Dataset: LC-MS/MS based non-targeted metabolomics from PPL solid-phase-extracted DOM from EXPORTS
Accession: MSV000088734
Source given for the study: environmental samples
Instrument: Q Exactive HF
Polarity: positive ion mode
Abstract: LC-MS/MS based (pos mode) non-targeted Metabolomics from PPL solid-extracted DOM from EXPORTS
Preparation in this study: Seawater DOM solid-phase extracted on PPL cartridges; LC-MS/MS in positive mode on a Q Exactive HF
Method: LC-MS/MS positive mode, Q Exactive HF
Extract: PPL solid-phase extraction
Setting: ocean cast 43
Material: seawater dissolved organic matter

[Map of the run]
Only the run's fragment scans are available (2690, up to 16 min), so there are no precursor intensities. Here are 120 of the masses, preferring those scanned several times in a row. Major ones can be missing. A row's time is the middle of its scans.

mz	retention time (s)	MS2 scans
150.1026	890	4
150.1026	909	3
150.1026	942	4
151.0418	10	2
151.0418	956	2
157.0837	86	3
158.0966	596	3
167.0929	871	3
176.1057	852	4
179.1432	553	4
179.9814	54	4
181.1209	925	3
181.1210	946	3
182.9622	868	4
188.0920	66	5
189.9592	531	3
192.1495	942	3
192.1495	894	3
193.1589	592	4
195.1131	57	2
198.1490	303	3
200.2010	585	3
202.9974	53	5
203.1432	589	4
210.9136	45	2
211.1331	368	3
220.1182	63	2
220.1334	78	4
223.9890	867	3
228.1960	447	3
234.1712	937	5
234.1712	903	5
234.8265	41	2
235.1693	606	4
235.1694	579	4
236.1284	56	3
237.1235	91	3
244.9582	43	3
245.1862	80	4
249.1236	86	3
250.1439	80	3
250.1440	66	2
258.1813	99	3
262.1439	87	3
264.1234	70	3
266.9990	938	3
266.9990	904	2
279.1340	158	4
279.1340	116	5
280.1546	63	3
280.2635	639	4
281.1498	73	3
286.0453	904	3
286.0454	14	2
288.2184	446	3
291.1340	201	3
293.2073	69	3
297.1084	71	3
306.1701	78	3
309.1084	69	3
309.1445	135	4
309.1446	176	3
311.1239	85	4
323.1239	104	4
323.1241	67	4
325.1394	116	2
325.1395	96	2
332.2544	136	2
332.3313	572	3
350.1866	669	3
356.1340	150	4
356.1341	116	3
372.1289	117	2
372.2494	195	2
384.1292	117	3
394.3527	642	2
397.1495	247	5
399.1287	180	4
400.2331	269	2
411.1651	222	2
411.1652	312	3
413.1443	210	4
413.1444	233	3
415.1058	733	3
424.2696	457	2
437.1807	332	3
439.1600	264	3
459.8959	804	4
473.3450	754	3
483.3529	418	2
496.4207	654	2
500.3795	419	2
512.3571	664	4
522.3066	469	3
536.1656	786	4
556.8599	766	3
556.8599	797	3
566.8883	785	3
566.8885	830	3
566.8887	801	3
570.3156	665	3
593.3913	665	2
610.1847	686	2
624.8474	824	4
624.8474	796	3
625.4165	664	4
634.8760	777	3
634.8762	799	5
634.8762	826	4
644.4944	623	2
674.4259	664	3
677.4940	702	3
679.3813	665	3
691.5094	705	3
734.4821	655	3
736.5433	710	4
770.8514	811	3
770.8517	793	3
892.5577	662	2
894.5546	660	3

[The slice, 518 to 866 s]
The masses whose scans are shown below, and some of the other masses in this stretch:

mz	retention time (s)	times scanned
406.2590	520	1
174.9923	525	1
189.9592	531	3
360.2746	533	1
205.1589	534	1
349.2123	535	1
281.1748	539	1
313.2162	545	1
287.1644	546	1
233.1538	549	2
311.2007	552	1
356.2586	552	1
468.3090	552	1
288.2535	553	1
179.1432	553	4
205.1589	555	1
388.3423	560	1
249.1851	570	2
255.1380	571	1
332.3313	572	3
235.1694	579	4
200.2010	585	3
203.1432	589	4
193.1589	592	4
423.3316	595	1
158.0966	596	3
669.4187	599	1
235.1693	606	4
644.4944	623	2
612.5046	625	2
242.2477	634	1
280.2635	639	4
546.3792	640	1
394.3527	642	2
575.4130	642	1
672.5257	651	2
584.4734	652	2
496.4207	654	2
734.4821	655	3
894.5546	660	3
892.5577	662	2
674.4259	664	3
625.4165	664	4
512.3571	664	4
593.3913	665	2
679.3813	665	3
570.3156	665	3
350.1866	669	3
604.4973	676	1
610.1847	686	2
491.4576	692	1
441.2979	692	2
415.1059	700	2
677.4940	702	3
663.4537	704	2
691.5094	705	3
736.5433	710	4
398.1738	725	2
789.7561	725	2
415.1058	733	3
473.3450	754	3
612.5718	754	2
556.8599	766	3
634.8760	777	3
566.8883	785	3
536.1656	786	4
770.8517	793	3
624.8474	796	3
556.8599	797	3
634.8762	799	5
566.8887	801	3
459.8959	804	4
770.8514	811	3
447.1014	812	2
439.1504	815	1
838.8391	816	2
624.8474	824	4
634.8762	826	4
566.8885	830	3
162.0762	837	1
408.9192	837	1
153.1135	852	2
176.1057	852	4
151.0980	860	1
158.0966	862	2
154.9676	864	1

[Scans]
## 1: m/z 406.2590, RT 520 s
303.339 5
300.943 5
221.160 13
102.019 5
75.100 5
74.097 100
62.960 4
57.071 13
Ion formula probably C23H36NO5+. A better scan would help confirm this. Confidence 0.85.
Peaks:
m/z 102.019 C3H4NO3+
m/z 74.097 C4H12N+
m/z 57.071 C4H9+

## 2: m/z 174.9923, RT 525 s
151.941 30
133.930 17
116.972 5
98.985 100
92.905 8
Reads as inorganic or metal-containing ion. Confidence 0.80.

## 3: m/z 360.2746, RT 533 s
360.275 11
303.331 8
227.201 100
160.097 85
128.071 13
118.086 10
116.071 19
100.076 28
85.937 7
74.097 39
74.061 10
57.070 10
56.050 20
Ion C19H38NO5+, likely [M+H]+ of C19H37NO5; structure open. Confidence 0.95.
Peaks:
m/z 360.275 C19H38NO5+ precursor
m/z 227.201 C14H27O2+ (C5H11NO3 lost)
m/z 160.097 C7H14NO3+
m/z 128.071 C6H10NO2+
m/z 118.086 C5H12NO2+
m/z 116.071 C5H10NO2+
m/z 100.076 C5H10NO+
m/z 74.097 C4H12N+
m/z 74.061 C3H8NO+
m/z 57.070 C4H9+
m/z 56.050 C3H6N+

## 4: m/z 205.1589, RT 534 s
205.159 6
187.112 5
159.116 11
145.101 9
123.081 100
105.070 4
Ion formula C14H21O+; adduct and structure open. Confidence 1.00.
Peaks:
m/z 205.159 C14H21O+ precursor
m/z 145.101 C11H13+ (C3H8O lost)
m/z 123.081 C8H11O+ (C6H10 lost)
m/z 105.070 C8H9+ (C6H12O lost)

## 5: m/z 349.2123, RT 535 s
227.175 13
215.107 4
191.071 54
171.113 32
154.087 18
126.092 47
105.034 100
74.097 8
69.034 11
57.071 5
Ion C19H29N2O4+, likely [M+H]+ of C19H28N2O4; structure open. Confidence 0.96.
Peaks:
m/z 227.175 C12H23N2O2+ (C7H6O2 lost)
m/z 215.107 C14H15O2+ (C5H14N2O2 lost)
m/z 191.071 C11H11O3+ (C8H18N2O lost)
m/z 171.113 C8H15N2O2+ (C11H14O2 lost)
m/z 154.087 C8H12NO2+ (C11H17NO2 lost)
m/z 126.092 C7H12NO+
m/z 105.034 C7H5O+
m/z 74.097 C4H12N+
m/z 69.034 C4H5O+
m/z 57.071 C4H9+

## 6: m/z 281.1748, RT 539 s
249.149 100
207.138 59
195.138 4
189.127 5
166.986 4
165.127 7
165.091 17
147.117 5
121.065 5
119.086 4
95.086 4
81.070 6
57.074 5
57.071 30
Ion formula C16H25O4+; adduct and structure open. Confidence 1.00.
Peaks:
m/z 249.149 C15H21O3+ (CH4O lost)
m/z 207.138 C13H19O2+ (C3H6O2 lost)
m/z 195.138 C12H19O2+ (C4H6O2 lost)
m/z 189.127 C13H17O+ (C3H8O3 lost)
m/z 165.127 C11H17O+ (C5H8O3 lost)
m/z 165.091 C10H13O2+ (C6H12O2 lost)
m/z 147.117 C11H15+ (C5H10O4 lost)
m/z 121.065 C8H9O+ (C8H16O3 lost)
m/z 119.086 C9H11+ (C7H14O4 lost)
m/z 95.086 C7H11+ (C9H14O4 lost)
m/z 81.070 C6H9+
m/z 57.071 C4H9+

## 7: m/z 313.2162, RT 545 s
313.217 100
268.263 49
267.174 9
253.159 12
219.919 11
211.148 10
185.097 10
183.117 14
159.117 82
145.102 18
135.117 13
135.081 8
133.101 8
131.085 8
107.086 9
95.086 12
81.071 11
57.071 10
Ion formula C21H29O2+; adduct and structure open. Confidence 1.00.
Peaks:
m/z 313.217 C21H29O2+ precursor
m/z 267.174 C19H23O+ (C2H6O lost)
m/z 253.159 C18H21O+ (C3H8O lost)
m/z 185.097 C13H13O+ (C8H16O lost)
m/z 183.117 C14H15+ (C7H14O2 lost)
m/z 159.117 C12H15+ (C9H14O2 lost)
m/z 145.102 C11H13+ (C10H16O2 lost)
m/z 135.117 C10H15+ (C11H14O2 lost)
m/z 135.081 C9H11O+ (C12H18O lost)
m/z 133.101 C10H13+ (C11H16O2 lost)
m/z 131.085 C10H11+ (C11H18O2 lost)
m/z 107.086 C8H11+
m/z 95.086 C7H11+
m/z 81.071 C6H9+
m/z 57.071 C4H9+

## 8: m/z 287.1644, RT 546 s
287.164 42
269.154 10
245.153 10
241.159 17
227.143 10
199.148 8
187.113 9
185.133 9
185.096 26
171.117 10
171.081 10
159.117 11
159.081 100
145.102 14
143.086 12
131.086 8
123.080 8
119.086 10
Ion formula C18H23O3+; adduct and structure open. Confidence 1.00. Class: Prenol lipids.
Peaks:
m/z 287.164 C18H23O3+ precursor
m/z 269.154 C18H21O2+ (H2O lost)
m/z 245.153 C16H21O2+ (C2H2O lost)
m/z 241.159 C17H21O+ (CH2O2 lost)
m/z 227.143 C16H19O+ (C2H4O2 lost)
m/z 199.148 C15H19+ (C3H4O3 lost)
m/z 187.113 C13H15O+ (C5H8O2 lost)
m/z 185.133 C14H17+ (C4H6O3 lost)
m/z 185.096 C13H13O+ (C5H10O2 lost)
m/z 171.117 C13H15+ (C5H8O3 lost)
m/z 171.081 C12H11O+ (C6H12O2 lost)
m/z 159.117 C12H15+ (C6H8O3 lost)
m/z 159.081 C11H11O+ (C7H12O2 lost)
m/z 145.102 C11H13+ (C7H10O3 lost)
m/z 143.086 C11H11+ (C7H12O3 lost)
m/z 131.086 C10H11+ (C8H12O3 lost)
m/z 123.080 C8H11O+ (C10H12O2 lost)
m/z 119.086 C9H11+ (C9H12O3 lost)

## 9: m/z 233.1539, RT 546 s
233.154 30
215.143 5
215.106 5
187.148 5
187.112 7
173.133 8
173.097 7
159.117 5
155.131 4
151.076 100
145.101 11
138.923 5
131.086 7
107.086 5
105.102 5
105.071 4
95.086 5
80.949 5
Ion formula C15H21O2+; adduct and structure open. Confidence 1.00.
Peaks:
m/z 233.154 C15H21O2+ precursor
m/z 215.143 C15H19O+ (H2O lost)
m/z 187.148 C14H19+ (CH2O2 lost)
m/z 187.112 C13H15O+ (C2H6O lost)
m/z 173.133 C13H17+ (C2H4O2 lost)
m/z 173.097 C12H13O+ (C3H8O lost)
m/z 159.117 C12H15+ (C3H6O2 lost)
m/z 151.076 C9H11O2+ (C6H10 lost)
m/z 145.101 C11H13+ (C4H8O2 lost)
m/z 131.086 C10H11+ (C5H10O2 lost)
m/z 107.086 C8H11+ (C7H10O2 lost)
m/z 105.071 C8H9+ (C7H12O2 lost)
m/z 95.086 C7H11+ (C8H10O2 lost)

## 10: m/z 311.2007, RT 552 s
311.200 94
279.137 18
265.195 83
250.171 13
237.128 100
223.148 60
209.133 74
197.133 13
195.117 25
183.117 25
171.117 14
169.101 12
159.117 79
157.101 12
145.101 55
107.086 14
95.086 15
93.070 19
Ion formula C21H27O2+; adduct and structure open. Confidence 0.99.
Peaks:
m/z 311.200 C21H27O2+ precursor
m/z 265.195 C20H25+ (CH2O2 lost)
m/z 237.128 C17H17O+ (C4H10O lost)
m/z 223.148 C17H19+ (C4H8O2 lost)
m/z 209.133 C16H17+ (C5H10O2 lost)
m/z 197.133 C15H17+ (C6H10O2 lost)
m/z 195.117 C15H15+ (C6H12O2 lost)
m/z 183.117 C14H15+ (C7H12O2 lost)
m/z 171.117 C13H15+ (C8H12O2 lost)
m/z 169.101 C13H13+ (C8H14O2 lost)
m/z 159.117 C12H15+ (C9H12O2 lost)
m/z 157.101 C12H13+ (C9H14O2 lost)
m/z 145.101 C11H13+ (C10H14O2 lost)
m/z 107.086 C8H11+
m/z 95.086 C7H11+
m/z 93.070 C7H9+

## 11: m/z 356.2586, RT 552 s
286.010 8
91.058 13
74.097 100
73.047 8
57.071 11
Ion formula C23H34NO2+; adduct and structure open. Another ion of the same compound would help confirm this. Confidence 0.96.
Peaks:
m/z 74.097 C4H12N+
m/z 57.071 C4H9+

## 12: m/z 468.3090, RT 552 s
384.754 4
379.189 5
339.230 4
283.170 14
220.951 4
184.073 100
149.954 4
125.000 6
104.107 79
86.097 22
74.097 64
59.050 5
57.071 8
Lipid: LPC 14:0 (C22H46NO7P, [M+H]+).
Peaks:
m/z 339.230 C16H36O5P+ (C6H11NO2 lost)
m/z 184.073 C5H15NO4P+
m/z 125.000 C2H6O4P+
m/z 104.107 C5H14NO+
m/z 86.097 C5H12N+
m/z 74.097 C4H12N+
m/z 59.050 C3H7O+
m/z 57.071 C4H9+

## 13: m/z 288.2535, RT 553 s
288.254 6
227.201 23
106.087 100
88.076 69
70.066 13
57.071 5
Lauryl diethanolamide, C16H33NO3, [M+H]+, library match (level 2). SMILES CCCCCCCCCCCC(=O)N(CCO)CCO Chain, branch and double-bond positions are not determined. (Lipids and lipid-like molecules / Fatty Acyls).
Peaks:
m/z 288.254 C16H34NO3+ precursor
m/z 227.201 C14H27O2+ (C2H7NO lost)
m/z 106.087 C4H12NO2+ (C12H22O lost)
m/z 88.076 C4H10NO+
m/z 70.066 C4H8N+
m/z 57.071 C4H9+

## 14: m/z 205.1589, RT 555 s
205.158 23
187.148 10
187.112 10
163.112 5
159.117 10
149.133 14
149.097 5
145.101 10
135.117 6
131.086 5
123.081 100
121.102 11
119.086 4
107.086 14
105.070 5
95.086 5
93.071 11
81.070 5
Ion formula C14H21O+; adduct and structure open. Confidence 1.00.
Peaks:
m/z 205.158 C14H21O+ precursor
m/z 187.148 C14H19+ (H2O lost)
m/z 163.112 C11H15O+ (C3H6 lost)
m/z 159.117 C12H15+ (C2H6O lost)
m/z 149.133 C11H17+ (C3H4O lost)
m/z 149.097 C10H13O+ (C4H8 lost)
m/z 145.101 C11H13+ (C3H8O lost)
m/z 135.117 C10H15+ (C4H6O lost)
m/z 131.086 C10H11+ (C4H10O lost)
m/z 123.081 C8H11O+ (C6H10 lost)
m/z 121.102 C9H13+ (C5H8O lost)
m/z 119.086 C9H11+ (C5H10O lost)
m/z 107.086 C8H11+ (C6H10O lost)
m/z 105.070 C8H9+ (C6H12O lost)
m/z 95.086 C7H11+ (C7H10O lost)
m/z 93.071 C7H9+ (C7H12O lost)
m/z 81.070 C6H9+ (C8H12O lost)

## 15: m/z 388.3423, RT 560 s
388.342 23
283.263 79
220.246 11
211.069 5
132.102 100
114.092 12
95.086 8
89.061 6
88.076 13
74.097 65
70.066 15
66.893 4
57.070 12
Ion C22H46NO4+, likely [M+H]+ of C22H45NO4; structure open. Confidence 0.94. Class: Fatty Acyls.
Peaks:
m/z 388.342 C22H46NO4+ precursor
m/z 132.102 C6H14NO2+
m/z 114.092 C6H12NO+
m/z 95.086 C7H11+
m/z 88.076 C4H10NO+
m/z 74.097 C4H12N+
m/z 70.066 C4H8N+
m/z 57.070 C4H9+
Structure candidates for C22H45NO4 [M+H]+, most likely first:
2-[bis(2-hydroxyethyl)amino]ethyl hexadecanoate, CCCCCCCCCCCCCCCC(=O)OCCN(CCO)CCO (43%)
none of these (57%)

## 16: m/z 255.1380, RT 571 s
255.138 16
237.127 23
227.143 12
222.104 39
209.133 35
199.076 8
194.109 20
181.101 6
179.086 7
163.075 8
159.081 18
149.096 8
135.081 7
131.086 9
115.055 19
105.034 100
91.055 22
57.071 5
Ion formula C17H19O2+; adduct and structure open. Confidence 1.00.
Peaks:
m/z 255.138 C17H19O2+ precursor
m/z 237.127 C17H17O+ (H2O lost)
m/z 227.143 C16H19O+ (CO lost)
m/z 222.104 C16H14O+•
m/z 209.133 C16H17+ (CH2O2 lost)
m/z 199.076 C13H11O2+ (C4H8 lost)
m/z 194.109 C15H14+•
m/z 181.101 C14H13+ (C3H6O2 lost)
m/z 179.086 C14H11+ (C3H8O2 lost)
m/z 163.075 C10H11O2+ (C7H8 lost)
m/z 159.081 C11H11O+ (C6H8O lost)
m/z 149.096 C10H13O+ (C7H6O lost)
m/z 135.081 C9H11O+ (C8H8O lost)
m/z 131.086 C10H11+ (C7H8O2 lost)
m/z 115.055 C9H7+ (C8H12O2 lost)
m/z 105.034 C7H5O+ (C10H14O lost)
m/z 91.055 C7H7+ (C10H12O2 lost)
m/z 57.071 C4H9+ (C13H10O2 lost)

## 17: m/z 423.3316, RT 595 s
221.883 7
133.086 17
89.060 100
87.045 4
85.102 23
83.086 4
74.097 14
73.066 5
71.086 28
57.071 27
[M+H]+ of C22H46O7; a weak lead is CCCCCCCCCCOCCOCCOCCOCCOCCOCCO or something close to it. Confidence 0.59. Class: Organooxygen compounds.
Peaks:
m/z 133.086 C6H13O3+
m/z 89.060 C4H9O2+
m/z 87.045 C4H7O2+
m/z 85.102 C6H13+
m/z 83.086 C6H11+
m/z 73.066 C4H9O+
m/z 71.086 C5H11+
m/z 57.071 C4H9+

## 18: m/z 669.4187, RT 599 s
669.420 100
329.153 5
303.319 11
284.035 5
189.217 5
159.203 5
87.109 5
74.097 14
Ion formula C34H62NaO11+; adduct and structure open. Another ion of the same compound would help confirm this.

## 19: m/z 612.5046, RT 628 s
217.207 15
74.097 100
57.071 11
Ion formula probably C32H70NO9+. This spectrum alone may not be enough to confirm it. Confidence 0.82.
Peaks:
m/z 57.071 C4H9+

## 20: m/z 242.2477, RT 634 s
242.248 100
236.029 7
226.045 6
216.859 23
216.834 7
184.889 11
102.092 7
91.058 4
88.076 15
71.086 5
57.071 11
Ion formula probably C15H32NO+.

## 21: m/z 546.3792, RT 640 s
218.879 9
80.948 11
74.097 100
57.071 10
Candidate ion formulas, none certain: C32H52NO6+, score 0.50. Under C32H52NO6+: peaks explained: 74.097 C4H12N+, 57.071 C4H9+.

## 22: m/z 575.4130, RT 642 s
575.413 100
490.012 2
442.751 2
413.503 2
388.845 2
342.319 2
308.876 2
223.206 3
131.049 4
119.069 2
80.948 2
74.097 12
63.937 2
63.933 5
Ion formula probably C29H60NaO9+. Another ion of the same compound would help confirm this.

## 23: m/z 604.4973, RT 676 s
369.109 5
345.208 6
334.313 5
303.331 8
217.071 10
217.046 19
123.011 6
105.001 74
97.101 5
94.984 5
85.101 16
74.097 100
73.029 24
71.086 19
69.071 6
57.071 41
Ion formula probably C34H70NO5S+. Confidence 0.64.
Peaks:
m/z 123.011 C3H7O3S+
m/z 105.001 C3H5O2S+
m/z 97.101 C7H13+
m/z 85.101 C6H13+
m/z 73.029 C3H5O2+
m/z 71.086 C5H11+
m/z 69.071 C5H9+
m/z 57.071 C4H9+

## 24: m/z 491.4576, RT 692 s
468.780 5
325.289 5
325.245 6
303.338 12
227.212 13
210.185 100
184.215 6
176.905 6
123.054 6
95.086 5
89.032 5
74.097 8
Ion formula C31H59N2O2+; adduct and structure open. A better scan would help confirm this. Confidence 0.93.
Peaks:
m/z 227.212 C13H27N2O+
m/z 210.185 C13H24NO+
m/z 95.086 C7H11+
m/z 74.097 C4H12N+

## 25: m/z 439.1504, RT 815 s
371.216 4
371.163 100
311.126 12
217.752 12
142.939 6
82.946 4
Candidate ion formulas, none certain: C26H24NaO5+, score 0.21.

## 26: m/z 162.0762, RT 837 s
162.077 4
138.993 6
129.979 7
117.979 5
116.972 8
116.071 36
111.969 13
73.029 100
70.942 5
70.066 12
Ion formula probably C6H12NO4+. This spectrum alone may not be enough to confirm it. Confidence 0.84.
Peaks:
m/z 162.077 C6H12NO4+ precursor
m/z 116.071 C5H10NO2+ (CH2O2 lost)
m/z 73.029 C3H5O2+ (C3H7NO2 lost)
m/z 70.066 C4H8N+ (C2H4O4 lost)

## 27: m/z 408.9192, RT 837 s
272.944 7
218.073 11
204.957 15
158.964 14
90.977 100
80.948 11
Reads as inorganic or metal-containing ion. Confidence 0.80.

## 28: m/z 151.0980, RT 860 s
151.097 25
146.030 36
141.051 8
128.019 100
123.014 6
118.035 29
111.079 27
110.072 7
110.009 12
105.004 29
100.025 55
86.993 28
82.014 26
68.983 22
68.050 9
Ion formula C7H11N4+; adduct and structure open. A better scan would help confirm this. Some main peaks are unassigned, so the spectrum may be mixed.

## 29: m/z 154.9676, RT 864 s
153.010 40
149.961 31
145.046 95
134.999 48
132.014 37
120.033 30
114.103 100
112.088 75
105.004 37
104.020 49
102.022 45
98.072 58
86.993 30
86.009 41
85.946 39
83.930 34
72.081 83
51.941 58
Unassigned.

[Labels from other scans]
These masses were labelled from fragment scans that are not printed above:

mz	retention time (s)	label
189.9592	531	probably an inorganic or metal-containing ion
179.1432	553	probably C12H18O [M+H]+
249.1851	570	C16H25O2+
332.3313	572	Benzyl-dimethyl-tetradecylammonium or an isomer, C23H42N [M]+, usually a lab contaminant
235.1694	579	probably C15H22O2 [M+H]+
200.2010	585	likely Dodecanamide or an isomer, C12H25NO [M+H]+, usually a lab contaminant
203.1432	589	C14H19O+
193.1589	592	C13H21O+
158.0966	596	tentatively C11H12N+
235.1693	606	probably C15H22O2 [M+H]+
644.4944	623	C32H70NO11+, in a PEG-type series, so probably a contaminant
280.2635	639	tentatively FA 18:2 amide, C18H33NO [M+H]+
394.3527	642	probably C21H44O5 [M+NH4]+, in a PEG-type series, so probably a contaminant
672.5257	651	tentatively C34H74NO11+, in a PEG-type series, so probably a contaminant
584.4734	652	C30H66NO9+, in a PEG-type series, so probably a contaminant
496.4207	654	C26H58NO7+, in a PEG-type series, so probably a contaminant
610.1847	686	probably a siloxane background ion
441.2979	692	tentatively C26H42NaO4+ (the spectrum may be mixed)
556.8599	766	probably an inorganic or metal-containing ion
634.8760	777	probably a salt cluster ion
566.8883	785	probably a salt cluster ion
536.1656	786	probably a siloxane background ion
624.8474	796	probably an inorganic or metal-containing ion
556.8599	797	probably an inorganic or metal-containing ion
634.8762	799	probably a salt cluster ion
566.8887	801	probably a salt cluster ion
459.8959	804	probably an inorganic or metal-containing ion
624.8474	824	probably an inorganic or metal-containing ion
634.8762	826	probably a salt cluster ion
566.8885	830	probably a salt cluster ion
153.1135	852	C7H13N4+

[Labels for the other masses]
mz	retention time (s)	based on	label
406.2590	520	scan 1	tentatively C23H36NO5+
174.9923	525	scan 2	probably an inorganic or metal-containing ion
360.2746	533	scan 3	probably C19H37NO5 [M+H]+
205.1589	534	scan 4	C14H21O+
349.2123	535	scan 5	probably C19H28N2O4 [M+H]+
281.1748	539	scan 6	C16H25O4+
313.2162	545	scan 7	C21H29O2+
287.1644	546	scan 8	C18H23O3+
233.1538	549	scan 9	C15H21O2+
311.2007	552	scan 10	C21H27O2+
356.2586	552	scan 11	probably C23H34NO2+
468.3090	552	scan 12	LPC 14:0, C22H46NO7P [M+H]+
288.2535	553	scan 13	putatively Lauryl diethanolamide or an isomer, C16H33NO3 [M+H]+, usually a lab contaminant
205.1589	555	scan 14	C14H21O+
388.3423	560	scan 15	probably C22H45NO4 [M+H]+
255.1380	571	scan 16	C17H19O2+
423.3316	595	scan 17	tentatively CCCCCCCCCCOCCOCCOCCOCCOCCOCCO or an isomer, C22H46O7 [M+H]+, usually a lab contaminant
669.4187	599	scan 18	probably C34H62NaO11+
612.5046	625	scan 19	tentatively C32H70NO9+
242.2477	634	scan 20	tentatively C15H32NO+
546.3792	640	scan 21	unlabelled
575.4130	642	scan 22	tentatively C29H60NaO9+
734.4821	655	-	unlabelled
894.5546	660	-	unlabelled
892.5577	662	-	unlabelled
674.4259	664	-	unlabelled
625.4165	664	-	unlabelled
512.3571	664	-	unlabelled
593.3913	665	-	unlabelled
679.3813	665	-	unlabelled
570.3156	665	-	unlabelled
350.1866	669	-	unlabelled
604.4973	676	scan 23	tentatively C34H70NO5S+
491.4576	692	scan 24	probably C31H59N2O2+
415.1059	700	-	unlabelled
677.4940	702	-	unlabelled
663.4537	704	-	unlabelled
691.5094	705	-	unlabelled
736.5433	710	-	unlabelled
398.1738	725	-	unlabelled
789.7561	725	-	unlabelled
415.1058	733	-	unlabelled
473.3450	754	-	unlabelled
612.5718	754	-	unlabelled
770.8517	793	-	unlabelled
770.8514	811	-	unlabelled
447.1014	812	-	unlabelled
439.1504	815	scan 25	unlabelled
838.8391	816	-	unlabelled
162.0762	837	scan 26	tentatively C6H12NO4+
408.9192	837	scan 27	probably an inorganic or metal-containing ion
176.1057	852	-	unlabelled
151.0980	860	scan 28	probably C7H11N4+ (the spectrum may be mixed)
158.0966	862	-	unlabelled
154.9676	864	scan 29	unlabelled